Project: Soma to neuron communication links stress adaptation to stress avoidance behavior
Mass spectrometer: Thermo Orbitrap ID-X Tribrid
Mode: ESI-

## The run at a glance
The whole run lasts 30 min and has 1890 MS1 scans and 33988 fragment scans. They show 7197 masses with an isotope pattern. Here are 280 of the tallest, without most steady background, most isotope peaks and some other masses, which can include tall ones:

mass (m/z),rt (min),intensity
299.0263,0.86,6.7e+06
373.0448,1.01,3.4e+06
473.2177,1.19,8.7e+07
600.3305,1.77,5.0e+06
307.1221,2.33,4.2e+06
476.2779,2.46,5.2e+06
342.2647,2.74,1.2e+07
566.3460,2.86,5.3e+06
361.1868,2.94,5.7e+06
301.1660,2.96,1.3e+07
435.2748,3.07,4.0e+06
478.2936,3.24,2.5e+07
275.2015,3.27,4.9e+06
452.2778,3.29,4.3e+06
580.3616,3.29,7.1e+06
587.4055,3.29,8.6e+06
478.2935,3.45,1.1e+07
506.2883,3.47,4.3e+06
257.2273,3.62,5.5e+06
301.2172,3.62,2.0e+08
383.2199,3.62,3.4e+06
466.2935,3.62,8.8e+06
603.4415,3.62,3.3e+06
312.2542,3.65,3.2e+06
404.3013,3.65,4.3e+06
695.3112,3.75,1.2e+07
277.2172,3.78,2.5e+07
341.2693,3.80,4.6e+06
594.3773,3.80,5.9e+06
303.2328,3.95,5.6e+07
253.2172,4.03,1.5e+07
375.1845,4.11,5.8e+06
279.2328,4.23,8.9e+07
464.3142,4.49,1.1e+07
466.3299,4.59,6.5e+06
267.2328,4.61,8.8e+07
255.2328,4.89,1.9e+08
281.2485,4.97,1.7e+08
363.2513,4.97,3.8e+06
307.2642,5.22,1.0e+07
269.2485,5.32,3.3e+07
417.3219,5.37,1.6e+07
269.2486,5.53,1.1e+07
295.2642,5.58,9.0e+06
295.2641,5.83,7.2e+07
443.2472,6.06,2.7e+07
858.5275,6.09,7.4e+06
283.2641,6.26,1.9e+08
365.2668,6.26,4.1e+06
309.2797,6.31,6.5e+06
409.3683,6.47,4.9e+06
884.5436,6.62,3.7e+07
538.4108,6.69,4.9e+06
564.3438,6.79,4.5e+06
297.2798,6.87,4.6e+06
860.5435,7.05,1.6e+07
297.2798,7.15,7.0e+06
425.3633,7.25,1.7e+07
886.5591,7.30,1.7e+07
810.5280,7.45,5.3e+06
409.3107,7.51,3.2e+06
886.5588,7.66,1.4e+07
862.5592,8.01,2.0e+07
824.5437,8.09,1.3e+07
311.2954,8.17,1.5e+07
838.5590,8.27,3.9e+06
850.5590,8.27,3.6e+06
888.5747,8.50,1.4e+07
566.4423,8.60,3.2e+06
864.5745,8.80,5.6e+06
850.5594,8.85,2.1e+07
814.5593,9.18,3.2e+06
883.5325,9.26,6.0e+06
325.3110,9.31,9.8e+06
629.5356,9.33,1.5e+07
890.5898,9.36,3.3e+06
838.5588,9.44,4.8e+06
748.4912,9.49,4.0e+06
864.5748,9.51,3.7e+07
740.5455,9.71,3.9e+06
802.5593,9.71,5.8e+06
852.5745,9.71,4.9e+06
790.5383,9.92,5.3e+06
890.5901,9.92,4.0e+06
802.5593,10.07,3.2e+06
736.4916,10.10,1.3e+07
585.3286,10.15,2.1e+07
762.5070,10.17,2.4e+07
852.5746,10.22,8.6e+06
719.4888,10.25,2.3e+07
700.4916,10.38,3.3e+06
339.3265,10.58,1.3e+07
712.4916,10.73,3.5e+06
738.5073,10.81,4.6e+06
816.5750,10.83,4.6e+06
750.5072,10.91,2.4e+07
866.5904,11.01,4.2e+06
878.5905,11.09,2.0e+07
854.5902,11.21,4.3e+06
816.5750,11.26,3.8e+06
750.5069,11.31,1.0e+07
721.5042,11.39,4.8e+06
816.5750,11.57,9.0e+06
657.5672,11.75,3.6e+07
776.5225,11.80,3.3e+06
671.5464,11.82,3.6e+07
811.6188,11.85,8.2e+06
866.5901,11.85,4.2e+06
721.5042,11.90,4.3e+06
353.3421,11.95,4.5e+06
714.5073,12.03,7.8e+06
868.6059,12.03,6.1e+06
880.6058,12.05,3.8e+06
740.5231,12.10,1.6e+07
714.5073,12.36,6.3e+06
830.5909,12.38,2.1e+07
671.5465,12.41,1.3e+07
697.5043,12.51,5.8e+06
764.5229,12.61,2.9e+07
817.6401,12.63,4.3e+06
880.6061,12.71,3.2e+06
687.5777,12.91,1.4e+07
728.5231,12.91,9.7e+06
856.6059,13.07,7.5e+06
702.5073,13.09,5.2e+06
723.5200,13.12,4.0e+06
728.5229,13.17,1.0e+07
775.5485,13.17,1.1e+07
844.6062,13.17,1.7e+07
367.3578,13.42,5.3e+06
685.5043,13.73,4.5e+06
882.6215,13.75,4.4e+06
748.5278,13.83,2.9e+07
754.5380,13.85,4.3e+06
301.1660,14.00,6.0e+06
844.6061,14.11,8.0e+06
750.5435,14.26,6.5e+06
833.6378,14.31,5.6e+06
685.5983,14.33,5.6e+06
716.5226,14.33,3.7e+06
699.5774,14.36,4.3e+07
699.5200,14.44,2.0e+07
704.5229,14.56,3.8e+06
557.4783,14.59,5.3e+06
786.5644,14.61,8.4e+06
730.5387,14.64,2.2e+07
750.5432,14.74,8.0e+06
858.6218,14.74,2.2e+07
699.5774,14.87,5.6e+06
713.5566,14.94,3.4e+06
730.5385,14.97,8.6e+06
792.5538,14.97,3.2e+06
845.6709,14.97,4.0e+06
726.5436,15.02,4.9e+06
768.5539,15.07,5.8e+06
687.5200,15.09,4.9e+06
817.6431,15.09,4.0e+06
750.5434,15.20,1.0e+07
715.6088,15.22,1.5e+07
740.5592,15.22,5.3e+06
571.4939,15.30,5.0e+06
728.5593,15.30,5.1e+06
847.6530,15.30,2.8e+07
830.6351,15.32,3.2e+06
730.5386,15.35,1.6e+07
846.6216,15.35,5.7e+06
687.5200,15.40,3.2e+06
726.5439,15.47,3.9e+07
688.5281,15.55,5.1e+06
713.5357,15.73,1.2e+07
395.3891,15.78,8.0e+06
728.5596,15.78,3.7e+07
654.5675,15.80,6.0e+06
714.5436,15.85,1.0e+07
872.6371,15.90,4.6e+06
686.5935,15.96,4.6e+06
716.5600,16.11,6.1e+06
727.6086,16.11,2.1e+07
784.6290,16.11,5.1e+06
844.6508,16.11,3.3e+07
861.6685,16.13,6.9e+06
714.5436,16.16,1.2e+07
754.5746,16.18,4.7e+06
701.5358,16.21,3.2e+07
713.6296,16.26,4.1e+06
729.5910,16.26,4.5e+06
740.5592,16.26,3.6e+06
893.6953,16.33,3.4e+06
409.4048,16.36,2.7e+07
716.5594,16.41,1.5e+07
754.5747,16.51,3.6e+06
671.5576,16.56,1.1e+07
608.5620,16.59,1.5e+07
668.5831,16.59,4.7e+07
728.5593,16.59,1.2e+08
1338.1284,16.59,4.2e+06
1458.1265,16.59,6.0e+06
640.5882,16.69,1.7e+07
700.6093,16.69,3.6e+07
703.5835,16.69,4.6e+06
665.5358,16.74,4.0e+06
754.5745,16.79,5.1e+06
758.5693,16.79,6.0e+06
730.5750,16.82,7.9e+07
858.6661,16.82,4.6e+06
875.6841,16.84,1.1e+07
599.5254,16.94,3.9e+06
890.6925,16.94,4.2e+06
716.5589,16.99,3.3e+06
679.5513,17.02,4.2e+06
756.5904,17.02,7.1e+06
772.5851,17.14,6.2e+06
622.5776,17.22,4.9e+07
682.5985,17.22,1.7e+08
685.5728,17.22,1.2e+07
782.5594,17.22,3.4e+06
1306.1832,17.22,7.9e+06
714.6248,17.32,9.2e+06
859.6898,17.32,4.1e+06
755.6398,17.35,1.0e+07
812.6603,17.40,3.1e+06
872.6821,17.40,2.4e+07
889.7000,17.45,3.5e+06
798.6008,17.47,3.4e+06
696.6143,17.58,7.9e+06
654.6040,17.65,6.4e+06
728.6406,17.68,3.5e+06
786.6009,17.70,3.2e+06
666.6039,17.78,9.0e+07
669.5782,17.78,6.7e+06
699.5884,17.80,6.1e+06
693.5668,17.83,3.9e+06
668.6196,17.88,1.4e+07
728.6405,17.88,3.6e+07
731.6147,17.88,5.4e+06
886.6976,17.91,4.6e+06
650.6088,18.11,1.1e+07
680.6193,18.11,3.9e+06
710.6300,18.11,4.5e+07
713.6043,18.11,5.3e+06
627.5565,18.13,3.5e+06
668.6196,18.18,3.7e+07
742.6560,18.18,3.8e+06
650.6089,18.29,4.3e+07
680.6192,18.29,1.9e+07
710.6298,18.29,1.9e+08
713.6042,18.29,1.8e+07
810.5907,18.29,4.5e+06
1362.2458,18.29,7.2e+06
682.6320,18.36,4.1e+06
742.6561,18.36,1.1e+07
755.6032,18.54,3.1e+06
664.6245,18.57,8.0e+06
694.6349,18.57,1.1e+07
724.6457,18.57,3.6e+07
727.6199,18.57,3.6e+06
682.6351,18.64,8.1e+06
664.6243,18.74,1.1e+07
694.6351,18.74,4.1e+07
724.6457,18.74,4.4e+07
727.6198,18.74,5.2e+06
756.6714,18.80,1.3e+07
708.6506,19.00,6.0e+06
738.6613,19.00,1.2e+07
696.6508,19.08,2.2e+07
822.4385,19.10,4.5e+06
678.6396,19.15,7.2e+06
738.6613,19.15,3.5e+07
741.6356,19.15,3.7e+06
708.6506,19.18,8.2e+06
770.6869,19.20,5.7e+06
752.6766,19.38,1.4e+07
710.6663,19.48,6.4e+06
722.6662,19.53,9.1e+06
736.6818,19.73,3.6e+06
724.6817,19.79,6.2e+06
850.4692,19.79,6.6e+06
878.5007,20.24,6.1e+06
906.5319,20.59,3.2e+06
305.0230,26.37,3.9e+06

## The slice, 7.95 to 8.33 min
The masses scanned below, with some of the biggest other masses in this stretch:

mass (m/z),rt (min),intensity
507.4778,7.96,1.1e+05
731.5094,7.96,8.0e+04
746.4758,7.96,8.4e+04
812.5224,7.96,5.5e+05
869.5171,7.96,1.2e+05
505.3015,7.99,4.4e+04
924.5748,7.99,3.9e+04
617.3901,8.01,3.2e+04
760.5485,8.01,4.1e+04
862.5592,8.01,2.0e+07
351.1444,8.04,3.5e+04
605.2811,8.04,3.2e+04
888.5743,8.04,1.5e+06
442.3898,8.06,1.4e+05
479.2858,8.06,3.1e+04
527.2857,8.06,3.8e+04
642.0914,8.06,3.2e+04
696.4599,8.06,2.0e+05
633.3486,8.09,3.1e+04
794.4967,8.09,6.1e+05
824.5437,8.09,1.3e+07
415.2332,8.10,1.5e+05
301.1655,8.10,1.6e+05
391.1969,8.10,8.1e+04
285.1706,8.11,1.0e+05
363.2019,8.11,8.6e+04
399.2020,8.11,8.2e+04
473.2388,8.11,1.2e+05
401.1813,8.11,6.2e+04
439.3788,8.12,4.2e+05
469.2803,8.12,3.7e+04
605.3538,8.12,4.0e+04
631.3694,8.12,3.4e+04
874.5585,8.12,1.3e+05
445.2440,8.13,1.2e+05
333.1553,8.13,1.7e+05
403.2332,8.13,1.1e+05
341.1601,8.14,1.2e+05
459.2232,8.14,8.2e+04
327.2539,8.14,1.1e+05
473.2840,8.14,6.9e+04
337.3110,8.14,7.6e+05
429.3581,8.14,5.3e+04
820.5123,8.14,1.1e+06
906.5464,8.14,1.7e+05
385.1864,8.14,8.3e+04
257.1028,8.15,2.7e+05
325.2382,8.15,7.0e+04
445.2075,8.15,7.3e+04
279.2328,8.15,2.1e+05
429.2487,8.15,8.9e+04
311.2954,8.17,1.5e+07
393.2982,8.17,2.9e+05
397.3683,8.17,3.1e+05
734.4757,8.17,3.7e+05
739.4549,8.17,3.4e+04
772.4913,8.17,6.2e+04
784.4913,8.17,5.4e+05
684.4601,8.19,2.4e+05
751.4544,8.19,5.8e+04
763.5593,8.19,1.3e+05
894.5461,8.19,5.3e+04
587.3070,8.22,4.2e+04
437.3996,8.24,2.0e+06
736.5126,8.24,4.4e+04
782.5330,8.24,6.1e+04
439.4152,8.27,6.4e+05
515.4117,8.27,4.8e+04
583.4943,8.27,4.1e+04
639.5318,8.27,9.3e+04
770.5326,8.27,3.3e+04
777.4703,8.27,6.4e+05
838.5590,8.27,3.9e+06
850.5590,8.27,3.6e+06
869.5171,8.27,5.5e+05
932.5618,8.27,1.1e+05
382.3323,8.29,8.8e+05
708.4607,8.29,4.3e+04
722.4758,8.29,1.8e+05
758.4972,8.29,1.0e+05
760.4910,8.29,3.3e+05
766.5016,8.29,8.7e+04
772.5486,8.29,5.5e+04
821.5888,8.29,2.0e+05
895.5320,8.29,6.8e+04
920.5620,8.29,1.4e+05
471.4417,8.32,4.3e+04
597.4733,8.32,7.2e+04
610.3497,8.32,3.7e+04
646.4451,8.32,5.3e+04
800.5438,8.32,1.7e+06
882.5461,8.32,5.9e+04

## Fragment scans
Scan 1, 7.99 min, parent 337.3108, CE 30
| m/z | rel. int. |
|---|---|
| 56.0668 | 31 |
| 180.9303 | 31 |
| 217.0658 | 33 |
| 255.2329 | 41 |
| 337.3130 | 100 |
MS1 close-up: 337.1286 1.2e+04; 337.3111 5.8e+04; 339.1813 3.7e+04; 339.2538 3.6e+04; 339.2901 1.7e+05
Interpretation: Likely formula C22H42O2 ([M-H]-, ion C22H41O2-).

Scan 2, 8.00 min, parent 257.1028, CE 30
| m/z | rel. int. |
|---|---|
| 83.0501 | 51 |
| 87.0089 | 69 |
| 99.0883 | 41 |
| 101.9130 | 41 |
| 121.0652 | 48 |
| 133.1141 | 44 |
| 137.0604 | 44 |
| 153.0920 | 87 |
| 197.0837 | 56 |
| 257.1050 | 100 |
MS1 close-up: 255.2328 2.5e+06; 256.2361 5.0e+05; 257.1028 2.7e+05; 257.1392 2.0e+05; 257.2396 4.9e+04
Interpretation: The ion is C12H17O6-. (p = 0.92).
Peaks:
  83.0501 C5H7O-
  87.0089 C3H3O3-
  121.0652 C8H9O-
  137.0604 C8H9O2-
  153.0920 C9H13O2-
  257.1050 C12H17O6- (precursor)

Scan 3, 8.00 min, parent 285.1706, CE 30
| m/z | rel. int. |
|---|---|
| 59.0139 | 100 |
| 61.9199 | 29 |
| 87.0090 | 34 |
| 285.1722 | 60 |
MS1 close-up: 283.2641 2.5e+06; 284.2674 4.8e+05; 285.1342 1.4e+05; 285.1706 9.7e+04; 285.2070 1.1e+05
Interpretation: Best ion formula, uncertain: C15H25O5-. (p = 0.88) The spectrum may be mixed.
Peaks:
  59.0139 C2H3O2-
  87.0090 C3H3O3-
  285.1722 C15H25O5- (precursor)

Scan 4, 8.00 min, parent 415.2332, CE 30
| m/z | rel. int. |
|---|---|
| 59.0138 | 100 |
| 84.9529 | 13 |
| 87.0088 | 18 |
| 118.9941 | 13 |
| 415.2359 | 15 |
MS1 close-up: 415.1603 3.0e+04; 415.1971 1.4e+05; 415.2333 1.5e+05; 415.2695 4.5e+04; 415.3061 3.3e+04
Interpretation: The ion is C21H35O8-. (p = 0.91).
Peaks:
  59.0138 C2H3O2-
  87.0088 C3H3O3-
  415.2359 C21H35O8- (precursor)

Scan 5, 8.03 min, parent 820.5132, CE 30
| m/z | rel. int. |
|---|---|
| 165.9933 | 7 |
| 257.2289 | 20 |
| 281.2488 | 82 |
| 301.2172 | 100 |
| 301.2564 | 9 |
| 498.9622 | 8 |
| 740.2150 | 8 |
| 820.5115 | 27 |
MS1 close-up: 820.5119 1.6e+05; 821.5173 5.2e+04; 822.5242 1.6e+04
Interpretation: Likely formula C45H76NO10P ([M-H]-, ion C45H75NO10P-). (p = 0.73).
Peaks:
  281.2488 C18H33O2-
  301.2172 C20H29O2-
  820.5115 C45H75NO10P- (precursor)

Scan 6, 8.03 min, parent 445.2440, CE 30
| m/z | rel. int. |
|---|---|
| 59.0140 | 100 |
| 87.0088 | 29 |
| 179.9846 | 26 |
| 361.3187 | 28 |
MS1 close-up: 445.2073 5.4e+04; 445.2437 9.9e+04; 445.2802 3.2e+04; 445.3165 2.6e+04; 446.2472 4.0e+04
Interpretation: Best ion formula, uncertain: C22H37O9-. A better scan would help confirm this. (p = 0.89) The spectrum may be mixed.
Peaks:
  59.0140 C2H3O2-
  87.0088 C3H3O3-

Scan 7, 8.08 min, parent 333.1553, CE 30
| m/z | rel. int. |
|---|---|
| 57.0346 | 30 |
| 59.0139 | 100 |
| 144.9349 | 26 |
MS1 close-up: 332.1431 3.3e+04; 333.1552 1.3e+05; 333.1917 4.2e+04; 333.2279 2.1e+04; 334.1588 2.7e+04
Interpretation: The ion is C15H25O8-. A better scan would help confirm this. (p = 0.96).
Peaks:
  57.0346 C3H5O-
  59.0139 C2H3O2-

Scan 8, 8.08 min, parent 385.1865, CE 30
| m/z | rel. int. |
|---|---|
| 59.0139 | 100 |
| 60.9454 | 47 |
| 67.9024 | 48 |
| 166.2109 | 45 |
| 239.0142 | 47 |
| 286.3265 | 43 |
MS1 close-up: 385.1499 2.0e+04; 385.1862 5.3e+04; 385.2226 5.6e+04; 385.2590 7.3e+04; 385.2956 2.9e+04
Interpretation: The ion is C19H29O8-. A better scan would help confirm this. Much of the strong signal is not assigned to this ion. The spectrum may be mixed.

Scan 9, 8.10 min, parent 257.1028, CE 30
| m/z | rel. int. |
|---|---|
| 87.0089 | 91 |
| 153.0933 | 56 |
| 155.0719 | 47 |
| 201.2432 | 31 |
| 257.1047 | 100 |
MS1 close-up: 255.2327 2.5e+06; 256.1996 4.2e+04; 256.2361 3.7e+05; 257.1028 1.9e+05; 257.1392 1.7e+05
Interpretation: The ion is C12H17O6-. (p = 0.98).
Peaks:
  87.0089 C3H3O3-
  155.0719 C8H11O3-
  257.1047 C12H17O6- (precursor)

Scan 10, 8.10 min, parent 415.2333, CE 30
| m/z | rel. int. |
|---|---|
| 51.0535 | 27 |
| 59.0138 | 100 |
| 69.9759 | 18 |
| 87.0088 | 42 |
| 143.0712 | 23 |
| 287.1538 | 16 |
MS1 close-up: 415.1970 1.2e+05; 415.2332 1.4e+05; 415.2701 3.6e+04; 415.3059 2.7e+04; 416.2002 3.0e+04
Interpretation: The ion is C21H35O8-. (p = 0.98).
Peaks:
  59.0138 C2H3O2-
  87.0088 C3H3O3-
  143.0712 C7H11O3-

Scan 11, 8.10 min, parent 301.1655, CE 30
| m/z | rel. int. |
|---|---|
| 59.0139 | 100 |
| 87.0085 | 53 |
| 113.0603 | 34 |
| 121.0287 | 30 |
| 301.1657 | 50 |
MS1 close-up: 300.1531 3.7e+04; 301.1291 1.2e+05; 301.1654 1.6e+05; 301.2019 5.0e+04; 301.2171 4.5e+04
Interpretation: The ion is C15H25O6-. (p = 0.99).
Peaks:
  59.0139 C2H3O2-
  87.0085 C3H3O3-
  113.0603 C6H9O2-
  121.0287 C7H5O2-
  301.1657 C15H25O6- (precursor)

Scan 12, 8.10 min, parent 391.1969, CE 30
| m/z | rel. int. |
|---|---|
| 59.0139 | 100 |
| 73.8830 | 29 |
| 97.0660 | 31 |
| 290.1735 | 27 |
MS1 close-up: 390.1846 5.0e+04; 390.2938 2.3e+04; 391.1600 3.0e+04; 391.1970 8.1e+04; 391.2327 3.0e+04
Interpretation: Best ion formula, uncertain: C18H31O9-. (p = 0.78).
Peaks:
  59.0139 C2H3O2-
  97.0660 C6H9O-

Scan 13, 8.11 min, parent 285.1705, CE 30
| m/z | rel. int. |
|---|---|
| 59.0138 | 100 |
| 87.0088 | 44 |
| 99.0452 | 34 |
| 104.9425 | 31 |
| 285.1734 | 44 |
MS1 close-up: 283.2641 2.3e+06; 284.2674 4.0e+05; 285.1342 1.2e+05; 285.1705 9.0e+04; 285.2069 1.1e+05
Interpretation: The ion is C15H25O5-. (p = 0.91).
Peaks:
  59.0138 C2H3O2-
  87.0088 C3H3O3-
  99.0452 C5H7O2-
  285.1734 C15H25O5- (precursor)

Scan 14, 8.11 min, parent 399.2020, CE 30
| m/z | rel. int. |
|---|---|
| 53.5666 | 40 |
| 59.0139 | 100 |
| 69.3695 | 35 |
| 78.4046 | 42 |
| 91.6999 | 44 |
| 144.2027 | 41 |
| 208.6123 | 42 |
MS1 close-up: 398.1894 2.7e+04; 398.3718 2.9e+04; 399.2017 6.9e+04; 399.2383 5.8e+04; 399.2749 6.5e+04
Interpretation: The ion is C20H31O8-. A better scan would help confirm this. Much of the strong signal is not assigned to this ion. The spectrum may be mixed.

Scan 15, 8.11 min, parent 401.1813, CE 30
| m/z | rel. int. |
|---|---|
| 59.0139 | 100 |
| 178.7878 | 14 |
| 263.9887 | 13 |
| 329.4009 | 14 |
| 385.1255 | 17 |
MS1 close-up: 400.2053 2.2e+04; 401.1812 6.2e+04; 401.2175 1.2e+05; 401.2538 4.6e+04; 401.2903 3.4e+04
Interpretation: Best ion formula, uncertain: C19H29O9-. (p = 0.80) The spectrum may be mixed.
Peaks:
  59.0139 C2H3O2-

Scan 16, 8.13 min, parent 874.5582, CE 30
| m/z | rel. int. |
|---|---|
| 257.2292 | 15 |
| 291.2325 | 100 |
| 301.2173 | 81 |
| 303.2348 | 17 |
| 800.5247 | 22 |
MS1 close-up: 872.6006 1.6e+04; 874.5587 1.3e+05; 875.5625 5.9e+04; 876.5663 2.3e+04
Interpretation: PC 19:3_20:5, C47H78NO8P, [M+CH3COO]-; phosphatidylcholine by its class-specific fragments.
Peaks:
  291.2325 C19H31O2-
  301.2173 C20H29O2-
  800.5247 C46H75NO8P- loss of C3H6O2

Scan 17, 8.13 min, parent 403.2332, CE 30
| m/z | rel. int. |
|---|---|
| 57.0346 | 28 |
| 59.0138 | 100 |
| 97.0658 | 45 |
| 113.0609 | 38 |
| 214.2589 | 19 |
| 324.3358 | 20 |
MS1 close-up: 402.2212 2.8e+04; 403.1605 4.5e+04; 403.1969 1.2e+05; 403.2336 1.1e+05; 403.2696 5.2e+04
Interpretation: The ion is C20H35O8-. (p = 0.98).
Peaks:
  57.0346 C3H5O-
  59.0138 C2H3O2-
  97.0658 C6H9O-
  113.0609 C6H9O2-

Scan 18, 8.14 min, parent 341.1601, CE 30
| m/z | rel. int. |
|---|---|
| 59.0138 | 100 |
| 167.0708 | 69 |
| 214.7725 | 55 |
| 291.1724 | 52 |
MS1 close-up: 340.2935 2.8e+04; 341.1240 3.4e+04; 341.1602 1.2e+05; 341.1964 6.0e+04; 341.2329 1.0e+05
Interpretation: The ion is C17H25O7-. (p = 0.90).
Peaks:
  59.0138 C2H3O2-
  167.0708 C9H11O3-

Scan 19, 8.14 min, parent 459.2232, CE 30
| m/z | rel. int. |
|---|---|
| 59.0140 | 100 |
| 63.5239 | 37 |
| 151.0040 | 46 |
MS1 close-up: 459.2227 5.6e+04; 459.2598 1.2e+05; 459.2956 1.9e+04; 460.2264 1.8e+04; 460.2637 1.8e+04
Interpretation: Best ion formula, uncertain: C22H35O10-. A better scan would help confirm this. (p = 0.87) The spectrum may be mixed.
Peaks:
  59.0140 C2H3O2-

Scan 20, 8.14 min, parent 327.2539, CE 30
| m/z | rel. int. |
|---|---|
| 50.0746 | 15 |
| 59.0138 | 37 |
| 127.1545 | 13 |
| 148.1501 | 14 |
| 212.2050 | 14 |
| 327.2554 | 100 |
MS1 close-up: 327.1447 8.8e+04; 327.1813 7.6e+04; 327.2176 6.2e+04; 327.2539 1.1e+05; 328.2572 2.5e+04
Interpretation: Best ion formula, uncertain: C19H35O4-. The spectrum may be mixed.

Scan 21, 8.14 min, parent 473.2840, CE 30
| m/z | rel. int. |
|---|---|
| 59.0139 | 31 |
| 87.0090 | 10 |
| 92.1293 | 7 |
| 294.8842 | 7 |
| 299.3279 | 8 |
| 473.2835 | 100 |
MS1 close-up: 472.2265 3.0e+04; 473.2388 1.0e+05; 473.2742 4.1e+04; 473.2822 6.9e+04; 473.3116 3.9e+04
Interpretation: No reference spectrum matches. Formula candidates: C27H41N2O3S-, score 0.23. The spectrum may be mixed.

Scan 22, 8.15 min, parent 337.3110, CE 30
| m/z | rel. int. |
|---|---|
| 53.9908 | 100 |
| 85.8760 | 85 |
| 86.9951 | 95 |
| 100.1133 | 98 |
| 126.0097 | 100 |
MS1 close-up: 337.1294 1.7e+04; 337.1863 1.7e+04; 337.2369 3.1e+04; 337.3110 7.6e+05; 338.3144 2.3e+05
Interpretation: The ion is C22H41O2-. A better scan would help confirm this. Much of the strong signal is not assigned to this ion.

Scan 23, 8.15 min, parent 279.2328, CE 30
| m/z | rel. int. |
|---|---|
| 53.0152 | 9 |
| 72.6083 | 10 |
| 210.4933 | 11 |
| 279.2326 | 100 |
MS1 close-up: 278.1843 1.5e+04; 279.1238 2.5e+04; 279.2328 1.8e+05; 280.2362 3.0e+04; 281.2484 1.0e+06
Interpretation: The ion is C18H31O2-. Possibly formed in the source.

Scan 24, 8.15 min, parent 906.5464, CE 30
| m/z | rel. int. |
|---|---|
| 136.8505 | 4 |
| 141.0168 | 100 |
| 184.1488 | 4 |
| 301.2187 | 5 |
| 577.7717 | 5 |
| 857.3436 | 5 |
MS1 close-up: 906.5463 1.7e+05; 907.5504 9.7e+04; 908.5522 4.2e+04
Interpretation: Best ion formula, uncertain: C47H82NNaO12P-. This ion alone may not settle the call. (p = 0.61).
Peaks:
  141.0168 C4H6NaO4-

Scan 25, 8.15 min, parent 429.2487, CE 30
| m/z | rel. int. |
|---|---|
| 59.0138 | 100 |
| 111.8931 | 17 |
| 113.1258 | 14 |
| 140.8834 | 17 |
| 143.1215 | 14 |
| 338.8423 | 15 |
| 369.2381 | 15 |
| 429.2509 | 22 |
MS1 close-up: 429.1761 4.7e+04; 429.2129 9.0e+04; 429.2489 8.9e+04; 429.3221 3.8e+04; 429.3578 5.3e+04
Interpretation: Best ion formula, uncertain: C22H37O8-. A better scan would help confirm this. (p = 0.89) The spectrum may be mixed.
Peaks:
  59.0138 C2H3O2-
  429.2509 C22H37O8- (precursor)

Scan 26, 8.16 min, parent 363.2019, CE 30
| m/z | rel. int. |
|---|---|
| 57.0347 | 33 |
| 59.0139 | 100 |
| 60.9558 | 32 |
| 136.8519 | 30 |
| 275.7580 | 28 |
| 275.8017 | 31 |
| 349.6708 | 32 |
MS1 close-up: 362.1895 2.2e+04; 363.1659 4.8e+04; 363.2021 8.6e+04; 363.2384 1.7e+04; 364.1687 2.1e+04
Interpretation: Best ion formula, uncertain: C17H31O8-. Much of the strong signal is not assigned to this ion.

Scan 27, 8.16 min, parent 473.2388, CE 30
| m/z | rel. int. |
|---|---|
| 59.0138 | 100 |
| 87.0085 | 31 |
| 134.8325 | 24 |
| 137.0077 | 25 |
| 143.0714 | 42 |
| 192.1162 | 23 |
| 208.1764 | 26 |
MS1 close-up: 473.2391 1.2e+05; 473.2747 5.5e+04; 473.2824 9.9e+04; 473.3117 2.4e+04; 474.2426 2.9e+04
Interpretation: Best ion formula, uncertain: C23H37O10-. This ion alone may not settle the call. (p = 0.82) The spectrum may be mixed.
Peaks:
  59.0138 C2H3O2-
  87.0085 C3H3O3-
  143.0714 C7H11O3-
  192.1162 C12H16O2-•

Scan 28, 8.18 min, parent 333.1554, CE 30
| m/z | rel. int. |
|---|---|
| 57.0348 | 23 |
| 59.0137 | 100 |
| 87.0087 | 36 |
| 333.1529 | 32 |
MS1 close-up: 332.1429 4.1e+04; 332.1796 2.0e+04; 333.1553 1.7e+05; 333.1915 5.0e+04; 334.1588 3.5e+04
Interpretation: Best ion formula, uncertain: C15H25O8-. (p = 0.57).
Peaks:
  57.0348 C3H5O-
  59.0137 C2H3O2-
  87.0087 C3H3O3-
  333.1529 C15H25O8- (precursor)

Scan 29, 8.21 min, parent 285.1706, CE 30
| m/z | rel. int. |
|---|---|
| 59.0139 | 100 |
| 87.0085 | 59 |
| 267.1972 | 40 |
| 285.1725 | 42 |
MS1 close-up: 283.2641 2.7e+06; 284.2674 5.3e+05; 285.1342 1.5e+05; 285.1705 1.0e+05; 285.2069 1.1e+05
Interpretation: Best ion formula, uncertain: C15H25O5-. (p = 0.62) The spectrum may be mixed.
Peaks:
  59.0139 C2H3O2-
  87.0085 C3H3O3-
  285.1725 C15H25O5- (precursor)

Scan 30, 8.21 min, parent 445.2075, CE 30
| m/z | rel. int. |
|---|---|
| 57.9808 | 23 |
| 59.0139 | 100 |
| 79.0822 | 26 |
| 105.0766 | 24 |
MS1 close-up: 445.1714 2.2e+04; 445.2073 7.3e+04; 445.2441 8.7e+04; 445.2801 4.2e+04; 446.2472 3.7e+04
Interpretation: Best ion formula, uncertain: C21H33O10-. A better scan would help confirm this. (p = 0.77) The spectrum may be mixed.
Peaks:
  59.0139 C2H3O2-

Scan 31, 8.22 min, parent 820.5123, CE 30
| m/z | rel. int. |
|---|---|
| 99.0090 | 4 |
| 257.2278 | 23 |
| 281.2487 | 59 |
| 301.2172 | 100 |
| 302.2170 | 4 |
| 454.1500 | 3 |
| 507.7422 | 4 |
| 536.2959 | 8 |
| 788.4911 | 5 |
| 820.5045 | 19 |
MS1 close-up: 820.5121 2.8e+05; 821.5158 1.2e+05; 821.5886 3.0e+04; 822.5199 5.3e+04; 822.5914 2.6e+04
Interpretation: Likely formula C45H76NO10P ([M-H]-, ion C45H75NO10P-). (p = 0.73).
Peaks:
  99.0090 C4H3O3-
  257.2278 C19H29-
  281.2487 C18H33O2-
  301.2172 C20H29O2-
  820.5045 C45H75NO10P- (precursor)

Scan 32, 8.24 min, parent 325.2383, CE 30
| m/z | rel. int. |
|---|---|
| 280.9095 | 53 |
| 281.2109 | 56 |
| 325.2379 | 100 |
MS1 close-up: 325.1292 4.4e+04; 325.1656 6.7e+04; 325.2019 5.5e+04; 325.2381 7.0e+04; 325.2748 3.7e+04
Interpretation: Best ion formula, uncertain: C19H33O4-. A better scan would help confirm this. The spectrum may be mixed.

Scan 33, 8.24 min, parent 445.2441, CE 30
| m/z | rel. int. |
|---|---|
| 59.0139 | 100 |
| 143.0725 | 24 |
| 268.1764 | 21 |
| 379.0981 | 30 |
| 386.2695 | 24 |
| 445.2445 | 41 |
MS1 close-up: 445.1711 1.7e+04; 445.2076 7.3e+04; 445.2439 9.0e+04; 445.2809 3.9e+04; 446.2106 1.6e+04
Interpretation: Best ion formula, uncertain: C22H37O9-. A better scan would help confirm this. (p = 0.74) The spectrum may be mixed.
Peaks:
  59.0139 C2H3O2-
  445.2445 C22H37O9- (precursor)

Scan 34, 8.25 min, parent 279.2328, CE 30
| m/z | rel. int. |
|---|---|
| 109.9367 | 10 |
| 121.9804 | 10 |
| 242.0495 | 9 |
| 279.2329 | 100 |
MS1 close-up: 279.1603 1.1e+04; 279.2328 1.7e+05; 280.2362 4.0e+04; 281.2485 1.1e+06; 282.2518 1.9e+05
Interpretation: The ion is C18H31O2-. Possibly formed in the source.

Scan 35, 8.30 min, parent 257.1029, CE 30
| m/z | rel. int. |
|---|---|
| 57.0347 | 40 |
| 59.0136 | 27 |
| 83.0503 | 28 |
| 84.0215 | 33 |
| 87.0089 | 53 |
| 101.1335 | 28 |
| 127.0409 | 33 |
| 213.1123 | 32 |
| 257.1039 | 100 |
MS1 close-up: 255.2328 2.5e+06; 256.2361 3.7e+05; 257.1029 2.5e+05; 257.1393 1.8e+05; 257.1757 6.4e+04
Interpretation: The ion is C12H17O6-. (p = 0.98).
Peaks:
  57.0347 C3H5O-
  59.0136 C2H3O2-
  83.0503 C5H7O-
  87.0089 C3H3O3-
  127.0409 C6H7O3-
  213.1123 C11H17O4- loss of CO2
  257.1039 C12H17O6- (precursor)

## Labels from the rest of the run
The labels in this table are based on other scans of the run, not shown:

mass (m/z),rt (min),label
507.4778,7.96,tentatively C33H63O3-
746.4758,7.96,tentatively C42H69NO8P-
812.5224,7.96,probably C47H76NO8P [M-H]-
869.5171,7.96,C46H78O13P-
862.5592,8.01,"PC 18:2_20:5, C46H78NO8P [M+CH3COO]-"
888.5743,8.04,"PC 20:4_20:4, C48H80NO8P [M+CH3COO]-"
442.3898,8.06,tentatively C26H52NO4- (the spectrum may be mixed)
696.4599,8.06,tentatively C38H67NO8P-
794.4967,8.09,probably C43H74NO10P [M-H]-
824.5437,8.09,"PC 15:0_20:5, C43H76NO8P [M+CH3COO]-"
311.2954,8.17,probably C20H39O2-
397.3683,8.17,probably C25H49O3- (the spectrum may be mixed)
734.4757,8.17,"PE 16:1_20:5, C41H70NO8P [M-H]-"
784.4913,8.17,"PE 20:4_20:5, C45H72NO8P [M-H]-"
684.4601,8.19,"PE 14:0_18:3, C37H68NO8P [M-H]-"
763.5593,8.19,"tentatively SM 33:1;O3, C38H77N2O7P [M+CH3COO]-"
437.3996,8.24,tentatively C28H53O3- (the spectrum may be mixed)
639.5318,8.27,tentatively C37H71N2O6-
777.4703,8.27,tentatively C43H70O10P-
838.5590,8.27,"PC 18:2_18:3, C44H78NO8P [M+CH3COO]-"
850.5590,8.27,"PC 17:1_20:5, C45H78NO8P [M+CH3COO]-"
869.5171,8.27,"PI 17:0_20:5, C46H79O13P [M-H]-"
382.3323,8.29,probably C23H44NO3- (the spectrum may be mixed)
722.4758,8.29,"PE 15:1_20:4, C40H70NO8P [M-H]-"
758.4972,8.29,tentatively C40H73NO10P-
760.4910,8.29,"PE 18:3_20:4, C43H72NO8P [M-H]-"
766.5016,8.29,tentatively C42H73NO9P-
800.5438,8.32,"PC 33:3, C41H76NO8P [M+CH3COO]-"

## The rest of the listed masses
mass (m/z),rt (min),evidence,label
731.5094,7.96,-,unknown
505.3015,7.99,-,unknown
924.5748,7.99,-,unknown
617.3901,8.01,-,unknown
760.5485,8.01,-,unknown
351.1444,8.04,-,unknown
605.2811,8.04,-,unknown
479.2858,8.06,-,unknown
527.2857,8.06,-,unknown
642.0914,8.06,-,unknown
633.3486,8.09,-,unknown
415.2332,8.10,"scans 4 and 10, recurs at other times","C21H35O8- (perhaps background, or a peak's tail)"
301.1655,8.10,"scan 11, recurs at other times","C15H25O6- (perhaps background, or a peak's tail)"
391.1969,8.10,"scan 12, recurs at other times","tentatively C18H31O9- (perhaps background, or a peak's tail)"
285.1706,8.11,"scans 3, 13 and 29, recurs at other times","tentatively C15H25O5- (the spectrum may be mixed) (perhaps background, or a peak's tail)"
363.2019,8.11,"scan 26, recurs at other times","tentatively C17H31O8- (the spectrum may be mixed) (perhaps background, or a peak's tail)"
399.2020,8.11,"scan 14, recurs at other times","probably C20H31O8- (the spectrum may be mixed) (perhaps background, or a peak's tail)"
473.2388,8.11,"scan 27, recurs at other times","tentatively C23H37O10- (the spectrum may be mixed) (perhaps background, or a peak's tail)"
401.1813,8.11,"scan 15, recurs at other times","tentatively C19H29O9- (the spectrum may be mixed) (perhaps background, or a peak's tail)"
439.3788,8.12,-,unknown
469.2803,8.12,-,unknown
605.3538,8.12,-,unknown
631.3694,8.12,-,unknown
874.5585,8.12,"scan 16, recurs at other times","PC 19:3_20:5, C47H78NO8P [M+CH3COO]- (perhaps background, or a peak's tail)"
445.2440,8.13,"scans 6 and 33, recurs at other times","tentatively C22H37O9- (the spectrum may be mixed) (perhaps background, or a peak's tail)"
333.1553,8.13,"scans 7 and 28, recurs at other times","probably C15H25O8- (perhaps background, or a peak's tail)"
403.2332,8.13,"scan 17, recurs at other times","C20H35O8- (perhaps background, or a peak's tail)"
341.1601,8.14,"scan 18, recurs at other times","C17H25O7- (perhaps background, or a peak's tail)"
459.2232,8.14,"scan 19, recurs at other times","tentatively C22H35O10- (the spectrum may be mixed) (perhaps background, or a peak's tail)"
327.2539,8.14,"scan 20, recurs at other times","tentatively C19H35O4- (the spectrum may be mixed) (perhaps background, or a peak's tail)"
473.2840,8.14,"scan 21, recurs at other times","unknown (perhaps background, or a peak's tail)"
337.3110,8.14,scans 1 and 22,probably C22H42O2 [M-H]-
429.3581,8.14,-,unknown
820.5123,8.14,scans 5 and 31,probably C45H76NO10P [M-H]-
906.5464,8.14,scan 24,tentatively C47H82NNaO12P-
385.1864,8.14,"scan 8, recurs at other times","probably C19H29O8- (the spectrum may be mixed) (perhaps background, or a peak's tail)"
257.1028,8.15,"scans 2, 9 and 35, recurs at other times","C12H17O6- (perhaps background, or a peak's tail)"
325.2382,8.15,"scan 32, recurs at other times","tentatively C19H33O4- (the spectrum may be mixed) (perhaps background, or a peak's tail)"
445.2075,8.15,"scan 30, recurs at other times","tentatively C21H33O10- (the spectrum may be mixed) (perhaps background, or a peak's tail)"
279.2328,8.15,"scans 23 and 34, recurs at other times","probably C18H31O2- (perhaps background, or a peak's tail)"
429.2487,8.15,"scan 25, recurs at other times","tentatively C22H37O8- (the spectrum may be mixed) (perhaps background, or a peak's tail)"
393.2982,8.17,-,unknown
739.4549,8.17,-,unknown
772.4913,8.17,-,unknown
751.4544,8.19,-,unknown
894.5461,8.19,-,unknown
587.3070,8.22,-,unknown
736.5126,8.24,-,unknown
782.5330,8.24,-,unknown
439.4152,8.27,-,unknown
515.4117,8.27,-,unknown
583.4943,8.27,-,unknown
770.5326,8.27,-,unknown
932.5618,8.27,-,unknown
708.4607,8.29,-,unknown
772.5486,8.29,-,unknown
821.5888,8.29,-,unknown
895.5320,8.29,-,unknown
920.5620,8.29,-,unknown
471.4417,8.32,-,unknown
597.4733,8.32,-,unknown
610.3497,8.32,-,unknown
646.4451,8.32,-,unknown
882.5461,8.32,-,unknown